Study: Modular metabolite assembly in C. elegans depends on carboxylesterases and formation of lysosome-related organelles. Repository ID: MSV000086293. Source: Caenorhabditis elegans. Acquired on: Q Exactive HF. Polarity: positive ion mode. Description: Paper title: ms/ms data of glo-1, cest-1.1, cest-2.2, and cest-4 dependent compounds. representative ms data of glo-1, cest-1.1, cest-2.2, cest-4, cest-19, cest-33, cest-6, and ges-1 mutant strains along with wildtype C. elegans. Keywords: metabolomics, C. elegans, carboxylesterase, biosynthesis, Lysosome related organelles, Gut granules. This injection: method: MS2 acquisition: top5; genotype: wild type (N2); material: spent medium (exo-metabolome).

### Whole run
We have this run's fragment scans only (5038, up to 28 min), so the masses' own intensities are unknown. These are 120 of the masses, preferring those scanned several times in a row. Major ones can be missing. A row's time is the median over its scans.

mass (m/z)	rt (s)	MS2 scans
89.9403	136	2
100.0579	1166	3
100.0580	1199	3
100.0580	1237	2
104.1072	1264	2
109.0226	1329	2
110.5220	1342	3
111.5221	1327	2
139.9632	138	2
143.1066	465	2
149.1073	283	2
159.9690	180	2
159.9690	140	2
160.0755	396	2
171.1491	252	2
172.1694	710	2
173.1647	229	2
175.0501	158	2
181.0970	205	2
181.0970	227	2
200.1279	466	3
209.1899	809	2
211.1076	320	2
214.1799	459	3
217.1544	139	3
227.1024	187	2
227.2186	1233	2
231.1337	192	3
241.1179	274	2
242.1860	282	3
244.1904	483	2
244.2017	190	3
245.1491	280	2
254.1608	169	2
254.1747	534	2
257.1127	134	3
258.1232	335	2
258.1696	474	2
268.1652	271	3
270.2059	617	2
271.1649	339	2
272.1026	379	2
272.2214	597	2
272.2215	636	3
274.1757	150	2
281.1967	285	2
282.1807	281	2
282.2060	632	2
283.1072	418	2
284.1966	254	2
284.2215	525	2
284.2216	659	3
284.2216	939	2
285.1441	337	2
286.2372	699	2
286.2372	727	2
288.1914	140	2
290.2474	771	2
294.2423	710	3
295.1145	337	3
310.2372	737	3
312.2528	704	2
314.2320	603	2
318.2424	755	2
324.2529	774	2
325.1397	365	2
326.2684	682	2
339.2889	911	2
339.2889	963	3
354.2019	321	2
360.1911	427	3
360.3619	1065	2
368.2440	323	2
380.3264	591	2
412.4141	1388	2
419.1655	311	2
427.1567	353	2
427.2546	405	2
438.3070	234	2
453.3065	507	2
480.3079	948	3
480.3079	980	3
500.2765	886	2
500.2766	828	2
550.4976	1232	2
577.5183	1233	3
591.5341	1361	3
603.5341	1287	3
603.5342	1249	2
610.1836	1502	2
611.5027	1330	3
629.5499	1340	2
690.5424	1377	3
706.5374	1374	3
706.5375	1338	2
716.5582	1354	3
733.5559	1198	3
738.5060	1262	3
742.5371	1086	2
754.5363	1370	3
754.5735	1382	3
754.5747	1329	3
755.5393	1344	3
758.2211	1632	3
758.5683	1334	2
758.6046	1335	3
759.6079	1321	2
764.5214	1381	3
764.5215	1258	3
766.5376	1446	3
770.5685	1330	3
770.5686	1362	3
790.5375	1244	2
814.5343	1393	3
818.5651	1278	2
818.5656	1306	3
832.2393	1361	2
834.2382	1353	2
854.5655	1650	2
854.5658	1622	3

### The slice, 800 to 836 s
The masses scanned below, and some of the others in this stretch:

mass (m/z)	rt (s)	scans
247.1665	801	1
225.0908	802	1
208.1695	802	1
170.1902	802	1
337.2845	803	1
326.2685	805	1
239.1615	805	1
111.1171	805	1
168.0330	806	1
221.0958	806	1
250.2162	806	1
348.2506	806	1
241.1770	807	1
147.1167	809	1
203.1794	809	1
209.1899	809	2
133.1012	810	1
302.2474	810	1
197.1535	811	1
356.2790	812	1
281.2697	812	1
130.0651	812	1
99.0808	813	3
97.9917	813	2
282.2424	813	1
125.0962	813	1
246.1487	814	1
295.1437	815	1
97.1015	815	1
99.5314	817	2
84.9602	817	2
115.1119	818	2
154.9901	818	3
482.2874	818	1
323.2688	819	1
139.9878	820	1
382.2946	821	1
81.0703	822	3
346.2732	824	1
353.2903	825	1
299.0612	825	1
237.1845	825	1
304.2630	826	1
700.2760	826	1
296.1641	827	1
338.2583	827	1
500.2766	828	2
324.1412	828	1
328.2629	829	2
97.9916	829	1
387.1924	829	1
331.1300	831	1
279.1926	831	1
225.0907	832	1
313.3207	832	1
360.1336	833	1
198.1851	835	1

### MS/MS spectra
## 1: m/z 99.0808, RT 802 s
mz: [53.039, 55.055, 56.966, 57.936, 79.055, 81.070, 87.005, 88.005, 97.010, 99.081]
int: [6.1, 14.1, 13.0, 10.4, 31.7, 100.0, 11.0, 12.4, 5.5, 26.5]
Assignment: The ion is C6H11O+. Possibly formed in the source. Confidence 0.99.
Peak assignments: 53.039 C4H5+ (C2H6O lost); 55.055 C4H7+ (C2H4O lost); 81.070 C6H9+ (H2O lost); 99.081 precursor

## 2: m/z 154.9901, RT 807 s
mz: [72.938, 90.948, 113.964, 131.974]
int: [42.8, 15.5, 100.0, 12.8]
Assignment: Reads as inorganic or metal-containing ion. Confidence 0.80.

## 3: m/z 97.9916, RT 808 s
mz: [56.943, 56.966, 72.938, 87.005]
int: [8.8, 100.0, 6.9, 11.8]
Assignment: Reads as inorganic or metal-containing ion. Confidence 0.80.

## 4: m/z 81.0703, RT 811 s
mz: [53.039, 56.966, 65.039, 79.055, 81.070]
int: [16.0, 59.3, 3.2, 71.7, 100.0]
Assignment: Losses from the precursor: C2H4 to 53.039. Low-mass fragments fit 79.055 C6H7+.

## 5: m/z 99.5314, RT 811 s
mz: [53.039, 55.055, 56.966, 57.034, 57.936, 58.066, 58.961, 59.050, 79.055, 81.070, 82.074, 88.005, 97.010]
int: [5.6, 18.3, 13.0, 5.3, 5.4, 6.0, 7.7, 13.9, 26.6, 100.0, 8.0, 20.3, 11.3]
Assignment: Not annotated.

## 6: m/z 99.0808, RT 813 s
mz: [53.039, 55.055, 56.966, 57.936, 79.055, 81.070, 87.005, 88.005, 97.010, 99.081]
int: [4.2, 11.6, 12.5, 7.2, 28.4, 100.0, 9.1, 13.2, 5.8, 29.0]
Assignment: Ion C6H11O+, likely [M+H]+ of C6H10O; structure open. Confidence 0.79.
Peak assignments: 53.039 C4H5+ (C2H6O lost); 55.055 C4H7+ (C2H4O lost); 81.070 C6H9+ (H2O lost); 99.081 precursor
Candidates for C6H10O [M+H]+, with the chance of each: Cyclohexanone, O=C1CCCCC1 (0.10); not listed (0.90)

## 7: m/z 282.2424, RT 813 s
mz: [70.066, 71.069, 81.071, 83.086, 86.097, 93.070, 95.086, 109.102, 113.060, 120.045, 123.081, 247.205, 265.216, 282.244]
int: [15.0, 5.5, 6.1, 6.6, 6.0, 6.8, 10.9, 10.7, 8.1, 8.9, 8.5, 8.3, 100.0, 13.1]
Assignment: The ion is C17H32NO2+. Confidence 0.98.
Peak assignments: 70.066 C4H8N+; 81.071 C6H9+; 83.086 C6H11+; 86.097 C5H12N+; 93.070 C7H9+; 95.086 C7H11+; 109.102 C8H13+; 113.060 C6H9O2+; 123.081 C8H11O+; 247.205 C17H27O+ (H2O + NH3 lost); 265.216 C17H29O2+ (NH3 lost); 282.244 precursor

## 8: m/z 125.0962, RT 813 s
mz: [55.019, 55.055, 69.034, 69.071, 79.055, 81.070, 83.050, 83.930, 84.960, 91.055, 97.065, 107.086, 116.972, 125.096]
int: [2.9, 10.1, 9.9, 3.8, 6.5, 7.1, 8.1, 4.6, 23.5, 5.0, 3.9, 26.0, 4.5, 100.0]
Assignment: Ion C8H13O+, likely [M+H]+ of C8H12O; structure open. Confidence 0.75.
Peak assignments: 55.019 C3H3O+ (C5H10 lost); 55.055 C4H7+ (C4H6O lost); 69.034 C4H5O+ (C4H8 lost); 69.071 C5H9+ (C3H4O lost); 79.055 C6H7+ (C2H6O lost); 81.070 C6H9+ (C2H4O lost); 83.050 C5H7O+ (C3H6 lost); 91.055 C7H7+; 97.065 C6H9O+ (C2H4 lost); 107.086 C8H11+ (H2O lost); 125.096 precursor
Candidates for C8H12O [M+H]+, with the chance of each: 3,6-dimethylcyclohex-3-en-1-one, CC1=CCC(C)C(=O)C1 (0.05); 4,5-dimethylcyclohex-3-en-1-one, CC1=CCC(=O)CC1C (0.04); 3,5-Dimethyl-2-cyclohexen-1-one, CC1=CC(=O)CC(C)C1 (0.03); not listed (0.88)

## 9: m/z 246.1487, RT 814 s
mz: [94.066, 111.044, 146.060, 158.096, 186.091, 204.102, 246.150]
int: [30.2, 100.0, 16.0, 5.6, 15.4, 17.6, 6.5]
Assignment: Ion C15H20NO2+, likely [M+H]+ of C15H19NO2; structure open. Confidence 0.82.
Peak assignments: 94.066 C6H8N+; 111.044 C6H7O2+; 146.060 C9H8NO+; 158.096 C11H12N+ (C4H8O2 lost); 186.091 C12H12NO+ (C3H8O lost); 204.102 C12H14NO2+ (C3H6 lost); 246.150 precursor

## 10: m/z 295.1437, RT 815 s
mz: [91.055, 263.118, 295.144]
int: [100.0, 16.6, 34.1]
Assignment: Ion C18H19N2O2+, likely [M+H]+ of C18H18N2O2; structure open. Confidence 0.84.
Peak assignments: 91.055 C7H7+; 263.118 C17H15N2O+ (CH4O lost); 295.144 precursor

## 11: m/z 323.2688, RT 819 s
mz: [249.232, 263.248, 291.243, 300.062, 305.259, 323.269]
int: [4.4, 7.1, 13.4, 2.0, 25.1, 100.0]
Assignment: The ion is C19H35N2O2+. Confidence 1.00.
Peak assignments: 263.248 C17H31N2+ (C2H4O2 lost); 305.259 C19H33N2O+ (H2O lost); 323.269 precursor

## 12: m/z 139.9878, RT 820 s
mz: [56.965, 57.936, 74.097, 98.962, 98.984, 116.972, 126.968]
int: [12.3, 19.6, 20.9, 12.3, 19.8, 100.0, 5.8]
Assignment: Reads as inorganic or metal-containing ion. Confidence 0.80.

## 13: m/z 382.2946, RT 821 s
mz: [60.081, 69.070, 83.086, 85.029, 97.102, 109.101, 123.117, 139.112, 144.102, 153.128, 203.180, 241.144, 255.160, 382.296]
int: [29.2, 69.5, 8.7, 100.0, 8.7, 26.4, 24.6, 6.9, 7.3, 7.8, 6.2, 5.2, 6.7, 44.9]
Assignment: The ion is C22H40NO4+. Confidence 1.00.
Peak assignments: 60.081 C3H10N+; 69.070 C5H9+; 83.086 C6H11+; 85.029 C4H5O2+; 97.102 C7H13+; 109.101 C8H13+; 123.117 C9H15+; 139.112 C9H15O+; 144.102 C7H14NO2+; 153.128 C10H17O+; 203.180 C15H23+; 241.144 C13H21O4+; 255.160 C14H23O4+; 382.296 precursor

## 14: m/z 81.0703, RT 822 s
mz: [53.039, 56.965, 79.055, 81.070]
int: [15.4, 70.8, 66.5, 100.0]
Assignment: Losses from the precursor: C2H4 to 53.039. Low-mass fragments fit 79.055 C6H7+.

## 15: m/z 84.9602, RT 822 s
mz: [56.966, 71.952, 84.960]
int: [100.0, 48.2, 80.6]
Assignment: Reads as inorganic or metal-containing ion. Confidence 0.80.

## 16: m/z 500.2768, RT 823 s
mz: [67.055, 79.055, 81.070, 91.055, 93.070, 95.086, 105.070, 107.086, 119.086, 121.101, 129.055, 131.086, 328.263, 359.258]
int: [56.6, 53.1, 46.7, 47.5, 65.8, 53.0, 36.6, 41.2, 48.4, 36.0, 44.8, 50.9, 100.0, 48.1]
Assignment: Lipid: LPE 20:5 (C25H42NO7P, [M+H]+).
Peak assignments: 67.055 C5H7+; 79.055 C6H7+; 81.070 C6H9+; 91.055 C7H7+; 93.070 C7H9+; 95.086 C7H11+; 105.070 C8H9+; 107.086 C8H11+; 119.086 C9H11+; 121.101 C9H13+; 129.055 C6H9O3+; 131.086 C10H11+; 359.258 C23H35O3+

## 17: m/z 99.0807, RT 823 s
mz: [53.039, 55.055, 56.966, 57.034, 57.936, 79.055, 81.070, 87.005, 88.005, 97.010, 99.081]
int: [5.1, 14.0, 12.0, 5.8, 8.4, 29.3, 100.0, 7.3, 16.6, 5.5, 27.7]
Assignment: Ion C6H11O+, likely [M+H]+ of C6H10O; structure open. Confidence 0.79.
Peak assignments: 53.039 C4H5+ (C2H6O lost); 55.055 C4H7+ (C2H4O lost); 57.034 C3H5O+ (C3H6 lost); 81.070 C6H9+ (H2O lost); 99.081 precursor
Candidates for C6H10O [M+H]+, with the chance of each: Cyclohexanone, O=C1CCCCC1 (0.10); not listed (0.90)

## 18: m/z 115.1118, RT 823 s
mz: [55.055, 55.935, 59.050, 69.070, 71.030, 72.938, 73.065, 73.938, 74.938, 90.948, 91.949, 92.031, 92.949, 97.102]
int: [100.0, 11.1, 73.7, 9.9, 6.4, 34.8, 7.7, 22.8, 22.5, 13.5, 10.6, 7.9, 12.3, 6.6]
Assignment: Ion C7H15O+, likely [M+H]+ of C7H14O; structure open. Confidence 0.85.
Peak assignments: 55.055 C4H7+ (C3H8O lost); 59.050 C3H7O+ (C4H8 lost); 69.070 C5H9+ (C2H6O lost); 73.065 C4H9O+ (C3H6 lost); 97.102 C7H13+ (H2O lost)
Candidates for C7H14O [M+H]+, with the chance of each: 5-Methyl-2-hexanone, CC(=O)CCC(C)C (0.20); Heptanal, CCCCCCC=O (0.09); 4-methyl-2-hexanone, CCC(C)CC(C)=O (0.06); 3-Heptanone, CCCCC(=O)CC (0.05); 5-Methylhexan-3-one, CCC(=O)CC(C)C (0.03); not listed (0.57)

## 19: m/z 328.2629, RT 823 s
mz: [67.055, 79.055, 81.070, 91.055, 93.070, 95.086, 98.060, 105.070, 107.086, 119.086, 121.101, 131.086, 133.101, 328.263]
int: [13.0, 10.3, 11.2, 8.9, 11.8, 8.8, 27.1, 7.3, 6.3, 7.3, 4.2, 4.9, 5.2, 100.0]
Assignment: Ion C22H34NO+, likely [M+H]+ of C22H33NO; structure open. Confidence 0.78.
Peak assignments: 67.055 C5H7+; 79.055 C6H7+; 81.070 C6H9+; 91.055 C7H7+; 93.070 C7H9+; 95.086 C7H11+; 98.060 C5H8NO+; 105.070 C8H9+; 107.086 C8H11+; 119.086 C9H11+; 121.101 C9H13+; 131.086 C10H11+; 133.101 C10H13+; 328.263 precursor
Candidates for C22H33NO [M+H]+, with the chance of each: CCC=CCC=CCC=CCC=CCC=CCCCC1=NCCO1 (in silico) (0.14); not listed (0.86)

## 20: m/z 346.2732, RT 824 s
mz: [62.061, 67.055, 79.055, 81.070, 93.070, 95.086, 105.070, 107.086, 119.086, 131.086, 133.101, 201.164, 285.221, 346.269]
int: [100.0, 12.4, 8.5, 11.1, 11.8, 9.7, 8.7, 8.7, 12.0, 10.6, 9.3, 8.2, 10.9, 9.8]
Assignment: Fragments are those of a N-acylethanolamine. Mass fits NAE 20:5, C22H35NO2, as [M+H]+.
Peak assignments: 62.061 C2H8NO+; 67.055 C5H7+; 79.055 C6H7+; 81.070 C6H9+; 93.070 C7H9+; 95.086 C7H11+; 105.070 C8H9+; 107.086 C8H11+; 119.086 C9H11+; 131.086 C10H11+; 133.101 C10H13+; 201.164 C15H21+; 285.221 C20H29O+ (C2H7NO lost)

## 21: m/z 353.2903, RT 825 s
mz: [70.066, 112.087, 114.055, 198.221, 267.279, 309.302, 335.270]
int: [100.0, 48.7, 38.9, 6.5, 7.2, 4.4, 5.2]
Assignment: Candidate ion formulas, none certain: C19H37N4O2+, score 0.45. Low-mass fragments fit 114.055 C5H8NO2+, 112.087 C5H10N3+, 70.066 C4H8N+. Possible markers: 70.066 (proline immonium).

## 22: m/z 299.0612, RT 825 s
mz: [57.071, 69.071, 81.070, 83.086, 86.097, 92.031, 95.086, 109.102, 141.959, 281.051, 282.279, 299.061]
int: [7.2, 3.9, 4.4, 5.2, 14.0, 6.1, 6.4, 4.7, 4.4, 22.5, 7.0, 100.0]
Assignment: Losses from the precursor: H2O to 281.051. Low-mass fragments fit 95.086 C7H11+, 86.097 C5H12N+, 83.086 C6H11+, 81.070 C6H9+, 57.071 C4H9+. Possible markers: 86.097 (leucine or isoleucine immonium).

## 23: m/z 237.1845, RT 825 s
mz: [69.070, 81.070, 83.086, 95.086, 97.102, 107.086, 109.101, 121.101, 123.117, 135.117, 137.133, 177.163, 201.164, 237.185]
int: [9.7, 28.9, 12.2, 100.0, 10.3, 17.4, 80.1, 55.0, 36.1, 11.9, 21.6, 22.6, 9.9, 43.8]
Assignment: Ion C15H25O2+, likely [M+H]+ of C15H24O2; structure open. Confidence 0.87.
Peak assignments: 69.070 C5H9+; 81.070 C6H9+; 83.086 C6H11+; 95.086 C7H11+; 97.102 C7H13+; 107.086 C8H11+; 109.101 C8H13+; 121.101 C9H13+; 123.117 C9H15+; 135.117 C10H15+; 137.133 C10H17+; 201.164 C15H21+ (2 H2O lost); 237.185 precursor

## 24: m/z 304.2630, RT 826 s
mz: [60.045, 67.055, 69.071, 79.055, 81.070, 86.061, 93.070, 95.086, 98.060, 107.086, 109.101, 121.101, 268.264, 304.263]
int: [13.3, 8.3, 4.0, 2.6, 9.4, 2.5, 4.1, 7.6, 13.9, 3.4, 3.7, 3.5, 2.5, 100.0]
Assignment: Ion formula probably C20H34NO+. Confidence 0.78.
Peak assignments: 60.045 C2H6NO+; 67.055 C5H7+; 69.071 C5H9+; 79.055 C6H7+; 81.070 C6H9+; 86.061 C4H8NO+; 93.070 C7H9+; 95.086 C7H11+; 98.060 C5H8NO+; 107.086 C8H11+; 109.101 C8H13+; 121.101 C9H13+; 304.263 precursor

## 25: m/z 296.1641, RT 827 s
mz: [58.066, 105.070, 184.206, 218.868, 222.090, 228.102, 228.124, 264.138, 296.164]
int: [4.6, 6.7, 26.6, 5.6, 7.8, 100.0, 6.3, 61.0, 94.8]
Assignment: Ion formula probably C19H22NO2+. Confidence 0.77.
Peak assignments: 58.066 C3H8N+; 105.070 C8H9+; 228.102 C14H14NO2+ (C5H8 lost); 296.164 precursor

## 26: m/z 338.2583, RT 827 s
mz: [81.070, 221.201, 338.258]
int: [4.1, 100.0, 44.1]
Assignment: Candidate ion formulas, none certain: C22H32N3+, score 0.68. Assuming C22H32N3+: fragments: 221.201 C14H25N2+, 81.070 C6H9+.

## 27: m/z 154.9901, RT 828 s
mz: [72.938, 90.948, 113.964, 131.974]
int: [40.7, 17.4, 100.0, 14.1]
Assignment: Reads as inorganic or metal-containing ion. Confidence 0.80.

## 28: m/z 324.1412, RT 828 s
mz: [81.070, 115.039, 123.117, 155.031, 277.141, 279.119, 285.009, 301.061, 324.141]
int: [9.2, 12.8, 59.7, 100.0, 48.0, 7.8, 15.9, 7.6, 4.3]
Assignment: Ion C14H23NNaO6+, likely [M+Na]+ of C14H23NO6; structure open. Confidence 0.96. Class: Fatty Acyls.
Peak assignments: 81.070 C6H9+; 115.039 C5H7O3+; 123.117 C9H15+; 155.031 C5H8NaO4+; 324.141 precursor

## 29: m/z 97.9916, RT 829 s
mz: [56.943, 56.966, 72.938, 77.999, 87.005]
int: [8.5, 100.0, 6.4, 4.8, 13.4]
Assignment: Reads as inorganic or metal-containing ion. This scan alone may not settle the call. Confidence 0.60.

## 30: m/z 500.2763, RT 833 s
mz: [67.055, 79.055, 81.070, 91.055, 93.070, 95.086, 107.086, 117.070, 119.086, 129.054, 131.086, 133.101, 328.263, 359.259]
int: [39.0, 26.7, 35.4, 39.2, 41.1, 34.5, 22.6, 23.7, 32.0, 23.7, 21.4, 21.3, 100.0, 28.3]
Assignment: The ion is C25H43NO7P+. Confidence 0.99. Class: Glycerophospholipids.
Peak assignments: 67.055 C5H7+; 79.055 C6H7+; 81.070 C6H9+; 91.055 C7H7+; 93.070 C7H9+; 95.086 C7H11+; 107.086 C8H11+; 117.070 C9H9+; 119.086 C9H11+; 129.054 C6H9O3+; 131.086 C10H11+; 133.101 C10H13+; 359.259 C23H35O3+

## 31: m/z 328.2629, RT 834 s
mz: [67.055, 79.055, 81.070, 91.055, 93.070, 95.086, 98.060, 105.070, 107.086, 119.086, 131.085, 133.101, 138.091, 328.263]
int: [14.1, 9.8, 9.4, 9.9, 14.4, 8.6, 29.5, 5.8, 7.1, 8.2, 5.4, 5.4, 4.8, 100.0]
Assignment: Comes out with scan 20, and together they fit one molecule, C22H35NO2, as [M+H]+ there and [M+H-H2O]+ here. The ion is then C22H34NO+.
Peak assignments: 67.055 C5H7+; 79.055 C6H7+; 81.070 C6H9+; 91.055 C7H7+; 93.070 C7H9+; 95.086 C7H11+; 98.060 C5H8NO+; 105.070 C8H9+; 107.086 C8H11+; 119.086 C9H11+; 131.085 C10H11+; 133.101 C10H13+; 138.091 C8H12NO+; 328.263 precursor
Candidates for C22H33NO [M+H]+, with the chance of each: CCC=CCC=CCC=CCC=CCC=CCCCC1=NCCO1 (in silico) (0.14); not listed (0.86)

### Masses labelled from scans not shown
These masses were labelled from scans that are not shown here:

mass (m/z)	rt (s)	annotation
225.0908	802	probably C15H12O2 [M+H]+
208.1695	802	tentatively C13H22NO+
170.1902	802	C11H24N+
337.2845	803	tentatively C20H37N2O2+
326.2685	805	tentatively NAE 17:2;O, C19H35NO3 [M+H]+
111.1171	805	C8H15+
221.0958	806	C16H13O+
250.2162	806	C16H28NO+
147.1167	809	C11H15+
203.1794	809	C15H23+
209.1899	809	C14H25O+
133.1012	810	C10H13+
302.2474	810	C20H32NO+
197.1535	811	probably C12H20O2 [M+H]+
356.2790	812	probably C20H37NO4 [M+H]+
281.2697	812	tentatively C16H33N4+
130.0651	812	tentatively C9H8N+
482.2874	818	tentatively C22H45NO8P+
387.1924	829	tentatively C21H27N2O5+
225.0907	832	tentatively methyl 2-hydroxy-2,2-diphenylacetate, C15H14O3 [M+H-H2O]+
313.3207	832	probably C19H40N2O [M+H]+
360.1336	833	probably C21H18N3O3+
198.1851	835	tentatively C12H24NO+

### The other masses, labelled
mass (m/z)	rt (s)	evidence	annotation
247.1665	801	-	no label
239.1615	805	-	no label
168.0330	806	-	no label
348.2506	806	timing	probably [M+Na]+ of the molecule that gives 326.2685 (tentatively NAE 17:2;O)
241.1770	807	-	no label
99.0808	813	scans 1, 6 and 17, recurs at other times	probably C6H10O [M+H]+ (perhaps background, or a peak's tail)
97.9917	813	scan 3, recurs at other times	probably an inorganic or metal-containing ion (perhaps background, or a peak's tail)
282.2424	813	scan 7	C17H32NO2+
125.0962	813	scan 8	probably C8H12O [M+H]+
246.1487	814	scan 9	probably C15H19NO2 [M+H]+
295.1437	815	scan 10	probably C18H18N2O2 [M+H]+
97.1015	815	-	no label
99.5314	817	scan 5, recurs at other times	no label (perhaps background, or a peak's tail)
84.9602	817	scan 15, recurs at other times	probably an inorganic or metal-containing ion (perhaps background, or a peak's tail)
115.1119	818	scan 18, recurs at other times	probably C7H14O [M+H]+ (perhaps background, or a peak's tail)
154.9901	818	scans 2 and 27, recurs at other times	probably an inorganic or metal-containing ion (perhaps background, or a peak's tail)
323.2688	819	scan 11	C19H35N2O2+
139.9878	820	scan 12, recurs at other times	probably an inorganic or metal-containing ion (perhaps background, or a peak's tail)
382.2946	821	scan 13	C22H40NO4+
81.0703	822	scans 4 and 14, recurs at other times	no label (perhaps background, or a peak's tail)
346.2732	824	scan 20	NAE 20:5, C22H35NO2 [M+H]+
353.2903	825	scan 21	no label
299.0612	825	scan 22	no label
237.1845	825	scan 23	probably C15H24O2 [M+H]+
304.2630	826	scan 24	tentatively C20H34NO+
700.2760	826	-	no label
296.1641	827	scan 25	tentatively C19H22NO2+
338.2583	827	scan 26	no label
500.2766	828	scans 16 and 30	LPE 20:5, C25H42NO7P [M+H]+
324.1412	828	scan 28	probably C14H23NO6 [M+Na]+
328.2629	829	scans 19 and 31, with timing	probably [M+H-H2O]+ of the molecule that gives 346.2732 (NAE 20:5)
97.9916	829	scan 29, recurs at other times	probably an inorganic or metal-containing ion (perhaps background, or a peak's tail)
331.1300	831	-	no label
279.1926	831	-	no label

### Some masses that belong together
- At 805 s, 2 masses probably come from one molecule, tentatively NAE 17:2;O (C19H35NO3): 326.2685 [M+H]+ and 348.2506 [M+Na]+.
- At 824 s, 2 masses probably come from one molecule, NAE 20:5 (C22H35NO2): 346.2732 [M+H]+ and 328.2629 [M+H-H2O]+.